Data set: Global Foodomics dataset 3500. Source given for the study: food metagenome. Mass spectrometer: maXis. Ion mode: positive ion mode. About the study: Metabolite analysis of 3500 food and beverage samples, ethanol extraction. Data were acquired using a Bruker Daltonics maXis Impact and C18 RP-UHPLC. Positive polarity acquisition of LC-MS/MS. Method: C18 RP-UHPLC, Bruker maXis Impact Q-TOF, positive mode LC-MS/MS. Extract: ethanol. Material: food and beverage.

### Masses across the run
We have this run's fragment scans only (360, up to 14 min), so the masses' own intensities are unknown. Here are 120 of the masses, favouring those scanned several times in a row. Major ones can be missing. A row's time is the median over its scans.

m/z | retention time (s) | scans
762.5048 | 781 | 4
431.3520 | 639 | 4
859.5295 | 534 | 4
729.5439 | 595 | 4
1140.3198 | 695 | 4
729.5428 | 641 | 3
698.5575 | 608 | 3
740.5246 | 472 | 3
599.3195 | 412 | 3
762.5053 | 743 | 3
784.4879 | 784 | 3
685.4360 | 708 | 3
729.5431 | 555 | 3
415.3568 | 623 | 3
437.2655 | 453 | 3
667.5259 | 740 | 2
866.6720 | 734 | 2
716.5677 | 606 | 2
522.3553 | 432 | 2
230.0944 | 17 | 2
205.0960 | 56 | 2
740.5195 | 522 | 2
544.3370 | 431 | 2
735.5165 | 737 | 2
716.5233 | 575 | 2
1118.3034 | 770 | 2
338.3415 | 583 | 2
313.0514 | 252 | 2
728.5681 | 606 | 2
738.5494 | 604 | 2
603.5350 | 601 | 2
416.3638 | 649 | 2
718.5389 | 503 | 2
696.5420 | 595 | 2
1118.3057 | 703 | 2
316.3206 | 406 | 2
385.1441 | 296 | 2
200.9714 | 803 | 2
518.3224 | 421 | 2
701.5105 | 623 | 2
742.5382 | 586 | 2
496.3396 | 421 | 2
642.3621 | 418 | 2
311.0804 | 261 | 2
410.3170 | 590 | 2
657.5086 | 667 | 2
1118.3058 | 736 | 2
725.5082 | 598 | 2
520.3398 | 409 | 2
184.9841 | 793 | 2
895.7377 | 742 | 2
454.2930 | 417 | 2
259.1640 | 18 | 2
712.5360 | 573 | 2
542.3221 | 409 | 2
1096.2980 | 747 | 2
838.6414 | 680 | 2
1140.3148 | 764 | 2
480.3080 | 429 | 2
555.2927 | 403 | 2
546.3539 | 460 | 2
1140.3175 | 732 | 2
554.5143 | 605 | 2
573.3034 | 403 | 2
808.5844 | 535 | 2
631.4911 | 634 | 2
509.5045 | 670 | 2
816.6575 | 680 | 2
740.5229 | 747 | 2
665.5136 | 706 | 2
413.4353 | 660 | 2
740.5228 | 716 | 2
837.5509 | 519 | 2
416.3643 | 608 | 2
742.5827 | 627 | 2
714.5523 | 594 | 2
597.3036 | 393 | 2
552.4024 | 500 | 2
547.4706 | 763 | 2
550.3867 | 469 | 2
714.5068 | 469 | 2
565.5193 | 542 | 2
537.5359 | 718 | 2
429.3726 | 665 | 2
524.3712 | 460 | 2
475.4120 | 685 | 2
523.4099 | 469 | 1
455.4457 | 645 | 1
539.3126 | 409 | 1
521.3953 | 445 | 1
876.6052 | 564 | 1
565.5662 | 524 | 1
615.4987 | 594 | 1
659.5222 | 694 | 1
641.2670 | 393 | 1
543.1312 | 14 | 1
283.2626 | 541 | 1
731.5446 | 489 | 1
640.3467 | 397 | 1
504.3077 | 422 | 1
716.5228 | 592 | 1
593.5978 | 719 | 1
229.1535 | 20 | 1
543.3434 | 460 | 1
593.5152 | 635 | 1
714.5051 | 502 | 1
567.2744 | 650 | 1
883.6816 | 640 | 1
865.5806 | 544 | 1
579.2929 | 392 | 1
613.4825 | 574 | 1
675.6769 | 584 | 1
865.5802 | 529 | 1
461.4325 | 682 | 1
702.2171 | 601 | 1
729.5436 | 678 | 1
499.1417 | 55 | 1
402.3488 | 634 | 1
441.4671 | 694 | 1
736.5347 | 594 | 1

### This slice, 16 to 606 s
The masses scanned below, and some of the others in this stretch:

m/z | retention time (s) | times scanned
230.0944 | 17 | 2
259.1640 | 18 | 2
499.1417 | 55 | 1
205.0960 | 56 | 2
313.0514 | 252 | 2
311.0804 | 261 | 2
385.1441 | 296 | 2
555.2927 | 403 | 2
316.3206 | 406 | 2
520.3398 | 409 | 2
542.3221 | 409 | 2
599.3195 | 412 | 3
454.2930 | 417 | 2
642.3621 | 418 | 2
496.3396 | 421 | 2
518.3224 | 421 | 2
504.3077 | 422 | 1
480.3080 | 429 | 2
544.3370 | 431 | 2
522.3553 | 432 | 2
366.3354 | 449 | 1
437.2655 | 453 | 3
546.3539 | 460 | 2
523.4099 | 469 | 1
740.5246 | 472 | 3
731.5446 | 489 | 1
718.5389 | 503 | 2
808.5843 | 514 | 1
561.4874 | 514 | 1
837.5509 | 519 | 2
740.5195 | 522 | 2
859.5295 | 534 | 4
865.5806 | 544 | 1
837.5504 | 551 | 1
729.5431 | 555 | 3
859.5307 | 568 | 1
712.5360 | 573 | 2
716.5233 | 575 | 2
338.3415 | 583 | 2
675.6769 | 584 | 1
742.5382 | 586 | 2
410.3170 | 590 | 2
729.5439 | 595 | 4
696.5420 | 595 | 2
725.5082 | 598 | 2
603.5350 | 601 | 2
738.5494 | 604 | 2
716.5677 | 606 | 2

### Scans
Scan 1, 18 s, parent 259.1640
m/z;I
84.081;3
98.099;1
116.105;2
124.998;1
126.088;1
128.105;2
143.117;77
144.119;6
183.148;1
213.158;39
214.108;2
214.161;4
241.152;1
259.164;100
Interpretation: Losses from the precursor: CH2O2 to 213.158. Tentative formulas, best first: C12H23N2O4+ 0.89. The first would be C12H22N2O4 as [M+H]+. If C12H23N2O4+: assigned product ions: 213.158 C11H21N2O2+, 143.117 C7H15N2O+.

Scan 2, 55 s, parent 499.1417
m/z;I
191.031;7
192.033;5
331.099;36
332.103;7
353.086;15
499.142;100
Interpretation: Ion C20H28NaO13+, likely [M+Na]+ of C20H28O13; structure open.
Peaks:
- 499.142 precursor
- 353.086 C16H17O9+

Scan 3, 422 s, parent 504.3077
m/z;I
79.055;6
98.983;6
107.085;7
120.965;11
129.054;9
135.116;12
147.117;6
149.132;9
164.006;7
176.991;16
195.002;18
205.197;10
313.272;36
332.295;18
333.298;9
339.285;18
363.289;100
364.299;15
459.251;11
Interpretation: Level 3: LPE 20:3 | C25H46NO7P | [M+H]+. The chain is known only by its carbons and double bonds.
Peaks:
- 363.289 C23H39O3+ (loss of C2H8NO4P)
- 339.285 C21H39O3+ (loss of C4H8NO4P)
- 332.295 C22H38NO+ (loss of C3H9O6P)
- 313.272 C19H37O3+ (loss of C6H10NO4P)
- 149.132 C11H17+
- 147.117 C11H15+
- 135.116 C10H15+
- 129.054 C6H9O3+
- 107.085 C8H11+
- 98.983 H4O4P+
- 79.055 C6H7+

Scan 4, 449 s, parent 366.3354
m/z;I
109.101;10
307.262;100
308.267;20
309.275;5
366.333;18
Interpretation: Ion C23H44NO2+, likely [M]+ of C23H44NO2; structure open.
Peaks:
- 366.333 precursor
- 309.275 C20H37O2+ (loss of C3H7N)
- 307.262 C20H35O2+ (loss of C3H9N)
- 109.101 C8H13+

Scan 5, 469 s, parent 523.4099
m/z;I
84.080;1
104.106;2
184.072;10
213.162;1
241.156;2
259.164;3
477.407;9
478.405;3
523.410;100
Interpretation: Fragments with one fitting formula: 104.106 C5H14NO+, 84.080 C5H10N+. Possible markers: 104.106 (choline).

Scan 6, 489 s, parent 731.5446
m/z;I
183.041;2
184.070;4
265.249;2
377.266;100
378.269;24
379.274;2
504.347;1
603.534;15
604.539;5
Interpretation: Composition C42H76NaO8+; not identified further.
Peaks:
- 603.534 C39H71O4+ (loss of C3H5NaO4)

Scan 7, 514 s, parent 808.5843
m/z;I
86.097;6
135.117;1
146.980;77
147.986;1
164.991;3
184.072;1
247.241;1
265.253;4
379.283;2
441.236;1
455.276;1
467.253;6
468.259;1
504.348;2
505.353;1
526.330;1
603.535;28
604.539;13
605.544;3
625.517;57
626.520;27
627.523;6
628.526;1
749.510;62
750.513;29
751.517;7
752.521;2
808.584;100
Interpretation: Lipid PC 36:2 (C44H84NO8P, [M+Na]+), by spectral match. Only the total of carbons and double bonds is known.
Peaks:
- 808.584 precursor
- 625.517 C41H69O4+
- 146.980 C2H5NaO4P+
- 86.097 C5H12N+

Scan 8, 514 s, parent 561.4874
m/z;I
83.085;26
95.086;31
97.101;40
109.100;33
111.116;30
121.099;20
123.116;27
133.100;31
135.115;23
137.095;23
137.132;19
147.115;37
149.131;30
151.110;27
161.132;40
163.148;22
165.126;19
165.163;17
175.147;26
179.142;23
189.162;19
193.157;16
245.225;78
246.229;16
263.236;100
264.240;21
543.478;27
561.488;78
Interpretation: Composition C36H65O4+; not identified further.
Peaks:
- 561.488 precursor
- 263.236 C18H31O+
- 245.225 C18H29+
- 193.157 C13H21O+
- 189.162 C14H21+
- 179.142 C12H19O+
- 175.147 C13H19+
- 165.163 C12H21+
- 165.126 C11H17O+
- 163.148 C12H19+
- 161.132 C12H17+
- 151.110 C10H15O+
- 149.131 C11H17+
- 147.115 C11H15+
- 137.132 C10H17+
- 137.095 C9H13O+
- 135.115 C10H15+
- 133.100 C10H13+
- 123.116 C9H15+
- 121.099 C9H13+
- 111.116 C8H15+
- 109.100 C8H13+
- 97.101 C7H13+
- 95.086 C7H11+
- 83.085 C6H11+

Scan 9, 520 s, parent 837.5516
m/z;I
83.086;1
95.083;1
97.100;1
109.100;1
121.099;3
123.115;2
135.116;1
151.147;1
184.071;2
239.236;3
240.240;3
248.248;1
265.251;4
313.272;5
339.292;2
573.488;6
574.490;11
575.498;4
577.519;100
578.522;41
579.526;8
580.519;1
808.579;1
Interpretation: Ion C43H82O13P+, likely [M+H]+ of C43H81O13P; structure open.
Peaks:
- 577.519 C37H69O4+
- 575.498 C37H67O4+
- 574.490 C37H66O4+•
- 573.488 C37H65O4+
- 313.272 C19H37O3+
- 265.251 C18H33O+

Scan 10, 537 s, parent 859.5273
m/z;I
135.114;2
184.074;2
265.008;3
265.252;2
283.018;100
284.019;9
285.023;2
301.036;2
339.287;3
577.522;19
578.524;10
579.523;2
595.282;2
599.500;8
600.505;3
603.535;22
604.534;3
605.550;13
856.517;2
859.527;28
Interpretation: Ion C43H81NaO13P+, likely [M+Na]+ of C43H81O13P; structure open.
Peaks:
- 859.527 precursor
- 605.550 C39H73O4+

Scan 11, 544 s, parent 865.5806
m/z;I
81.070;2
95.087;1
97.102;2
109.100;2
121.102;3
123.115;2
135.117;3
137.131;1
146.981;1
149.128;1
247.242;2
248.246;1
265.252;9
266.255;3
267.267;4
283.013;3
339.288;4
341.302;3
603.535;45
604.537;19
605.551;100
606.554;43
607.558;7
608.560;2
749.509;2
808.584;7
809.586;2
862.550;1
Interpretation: Composition C45H86O13P+; not identified further.
Peaks:
- 603.535 C39H71O4+
- 339.288 C21H39O3+
- 265.252 C18H33O+

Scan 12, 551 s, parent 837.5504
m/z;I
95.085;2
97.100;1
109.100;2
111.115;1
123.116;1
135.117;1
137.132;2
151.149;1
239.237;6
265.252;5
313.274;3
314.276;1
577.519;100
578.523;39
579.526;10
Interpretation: Ion C43H82O13P+, likely [M+H]+ of C43H81O13P; structure open.
Peaks:
- 577.519 C37H69O4+
- 265.252 C18H33O+

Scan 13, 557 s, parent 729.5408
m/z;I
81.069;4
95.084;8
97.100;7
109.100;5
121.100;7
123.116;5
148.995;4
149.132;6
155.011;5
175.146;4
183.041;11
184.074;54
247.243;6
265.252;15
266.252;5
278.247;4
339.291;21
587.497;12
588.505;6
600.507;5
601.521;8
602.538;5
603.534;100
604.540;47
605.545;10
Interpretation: Fragments with one fitting formula: 149.132 C11H17+, 123.116 C9H15+, 121.100 C9H13+, 97.100 C7H13+.

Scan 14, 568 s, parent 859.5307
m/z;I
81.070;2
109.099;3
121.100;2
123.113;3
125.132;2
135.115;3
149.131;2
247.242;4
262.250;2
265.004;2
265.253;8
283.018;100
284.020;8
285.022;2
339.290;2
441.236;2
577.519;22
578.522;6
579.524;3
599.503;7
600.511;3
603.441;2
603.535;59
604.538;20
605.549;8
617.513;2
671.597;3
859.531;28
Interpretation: Ion C43H81NaO13P+, likely [M+Na]+ of C43H81O13P; structure open. Likely class: Glycerophospholipids.
Peaks:
- 859.531 precursor
- 605.549 C39H73O4+
- 599.503 C39H67O4+
- 265.253 C18H33O+

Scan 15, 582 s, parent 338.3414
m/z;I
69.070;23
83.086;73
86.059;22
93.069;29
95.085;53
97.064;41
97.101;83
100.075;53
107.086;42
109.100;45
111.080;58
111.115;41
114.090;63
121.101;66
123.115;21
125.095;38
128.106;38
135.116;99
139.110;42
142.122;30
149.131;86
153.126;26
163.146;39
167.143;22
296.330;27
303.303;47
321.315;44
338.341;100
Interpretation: Composition C22H44NO+; not identified further.
Peaks:
- 338.341 precursor
- 321.315 C22H41O+ (loss of NH3)
- 303.303 C22H39+ (loss of H2O + NH3)
- 296.330 C20H42N+ (loss of C2H2O)
- 163.146 C12H19+
- 153.126 C10H17O+ (loss of C12H27N)
- 149.131 C11H17+
- 142.122 C8H16NO+ (loss of C14H28)
- 139.110 C9H15O+ (loss of C13H29N)
- 135.116 C10H15+
- 128.106 C7H14NO+
- 125.095 C8H13O+
- 123.115 C9H15+
- 121.101 C9H13+
- 114.090 C6H12NO+
- 111.115 C8H15+
- 111.080 C7H11O+
- 109.100 C8H13+
- 107.086 C8H11+
- 100.075 C5H10NO+
- 97.101 C7H13+
- 97.064 C6H9O+
- 95.085 C7H11+
- 93.069 C7H9+
- 86.059 C4H8NO+
- 83.086 C6H11+
- 69.070 C5H9+

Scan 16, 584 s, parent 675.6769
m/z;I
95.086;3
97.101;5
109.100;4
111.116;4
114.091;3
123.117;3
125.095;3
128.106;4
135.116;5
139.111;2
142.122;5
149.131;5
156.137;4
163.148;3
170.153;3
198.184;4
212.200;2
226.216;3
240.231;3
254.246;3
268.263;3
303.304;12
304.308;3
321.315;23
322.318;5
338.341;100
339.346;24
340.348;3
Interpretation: Composition C44H87N2O2+; not identified further.
Peaks:
- 338.341 C22H44NO+
- 321.315 C22H41O+
- 303.304 C22H39+
- 149.131 C11H17+
- 142.122 C8H16NO+
- 135.116 C10H15+
- 111.116 C8H15+
- 97.101 C7H13+

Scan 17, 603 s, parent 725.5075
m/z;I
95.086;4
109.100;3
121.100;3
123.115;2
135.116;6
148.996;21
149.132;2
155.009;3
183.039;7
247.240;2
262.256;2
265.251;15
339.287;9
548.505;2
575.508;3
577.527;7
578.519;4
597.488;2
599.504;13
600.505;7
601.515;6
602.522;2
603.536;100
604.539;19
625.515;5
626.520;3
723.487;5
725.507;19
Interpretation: Composition C41H74O8P+; not identified further. A better scan would help confirm this.

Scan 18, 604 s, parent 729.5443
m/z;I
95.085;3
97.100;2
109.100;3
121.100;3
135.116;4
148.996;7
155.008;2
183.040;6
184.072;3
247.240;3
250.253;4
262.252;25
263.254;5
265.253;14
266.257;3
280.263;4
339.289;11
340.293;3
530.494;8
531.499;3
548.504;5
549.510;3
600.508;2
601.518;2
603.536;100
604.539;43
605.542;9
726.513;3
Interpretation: Composition C41H78O8P+; not identified further.

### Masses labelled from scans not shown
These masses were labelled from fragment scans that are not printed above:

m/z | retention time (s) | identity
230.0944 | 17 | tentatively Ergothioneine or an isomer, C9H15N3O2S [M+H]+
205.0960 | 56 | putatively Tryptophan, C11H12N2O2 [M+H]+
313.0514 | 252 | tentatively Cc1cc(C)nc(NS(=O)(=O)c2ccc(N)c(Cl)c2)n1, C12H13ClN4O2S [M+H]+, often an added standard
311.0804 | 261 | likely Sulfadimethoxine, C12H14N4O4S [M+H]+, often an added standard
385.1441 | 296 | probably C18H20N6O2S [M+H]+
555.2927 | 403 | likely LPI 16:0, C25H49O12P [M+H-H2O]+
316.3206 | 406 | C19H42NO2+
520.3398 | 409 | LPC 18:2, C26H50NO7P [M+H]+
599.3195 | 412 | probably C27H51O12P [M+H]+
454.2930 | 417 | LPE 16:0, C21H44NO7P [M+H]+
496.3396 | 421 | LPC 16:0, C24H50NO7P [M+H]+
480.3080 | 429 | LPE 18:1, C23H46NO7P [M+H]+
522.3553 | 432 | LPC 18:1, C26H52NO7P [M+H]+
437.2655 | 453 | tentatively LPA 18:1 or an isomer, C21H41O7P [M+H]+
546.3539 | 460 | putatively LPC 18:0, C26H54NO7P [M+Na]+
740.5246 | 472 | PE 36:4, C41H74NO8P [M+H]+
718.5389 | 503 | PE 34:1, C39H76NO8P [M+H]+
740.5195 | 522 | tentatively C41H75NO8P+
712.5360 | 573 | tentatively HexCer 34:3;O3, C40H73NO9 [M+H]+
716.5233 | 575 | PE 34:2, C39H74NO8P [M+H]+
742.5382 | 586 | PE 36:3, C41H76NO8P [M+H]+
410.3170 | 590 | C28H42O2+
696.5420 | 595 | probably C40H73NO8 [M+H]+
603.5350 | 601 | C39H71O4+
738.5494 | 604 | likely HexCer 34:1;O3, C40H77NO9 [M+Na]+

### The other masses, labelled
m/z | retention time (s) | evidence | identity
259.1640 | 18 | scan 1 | no label
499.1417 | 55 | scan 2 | probably C20H28O13 [M+Na]+
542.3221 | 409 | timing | probably [M+Na]+ of the molecule that gives 520.3398 (LPC 18:2)
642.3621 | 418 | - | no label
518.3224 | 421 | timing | probably [M+Na]+ of the molecule that gives 496.3396 (LPC 16:0)
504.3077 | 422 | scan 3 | LPE 20:3, C25H46NO7P [M+H]+
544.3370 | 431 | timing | probably [M+Na]+ of the molecule that gives 522.3553 (LPC 18:1)
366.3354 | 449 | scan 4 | probably C23H44NO2 [M]+
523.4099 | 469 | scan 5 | no label
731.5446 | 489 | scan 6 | C42H76NaO8+
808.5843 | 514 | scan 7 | putatively PC 36:2, C44H84NO8P [M+Na]+
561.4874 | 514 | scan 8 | C36H65O4+
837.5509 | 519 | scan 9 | probably C43H81O13P [M+H]+
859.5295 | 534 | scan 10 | probably C43H81O13P [M+Na]+
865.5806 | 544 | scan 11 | C45H86O13P+
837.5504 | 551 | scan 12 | probably C43H81O13P [M+H]+
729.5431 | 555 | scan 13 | no label
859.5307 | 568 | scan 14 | probably C43H81O13P [M+Na]+
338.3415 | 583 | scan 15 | C22H44NO+
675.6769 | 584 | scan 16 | C44H87N2O2+
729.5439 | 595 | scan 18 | probably C41H78O8P+
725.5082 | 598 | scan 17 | probably C41H74O8P+
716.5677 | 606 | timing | probably [M+H]+ of the molecule that gives 738.5494 (likely HexCer 34:1;O3)

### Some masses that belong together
- At 409 s, 2 masses probably come from one molecule, LPC 18:2 (C26H50NO7P): 520.3398 [M+H]+ and 542.3221 [M+Na]+.
- At 421 s, 2 masses probably come from one molecule, LPC 16:0 (C24H50NO7P): 496.3396 [M+H]+ and 518.3224 [M+Na]+.
- At 432 s, 2 masses probably come from one molecule, LPC 18:1 (C26H52NO7P): 522.3553 [M+H]+ and 544.3370 [M+Na]+.
- At 604 s, 2 masses probably come from one molecule, likely HexCer 34:1;O3 (C40H77NO9): 738.5494 [M+Na]+ and 716.5677 [M+H]+.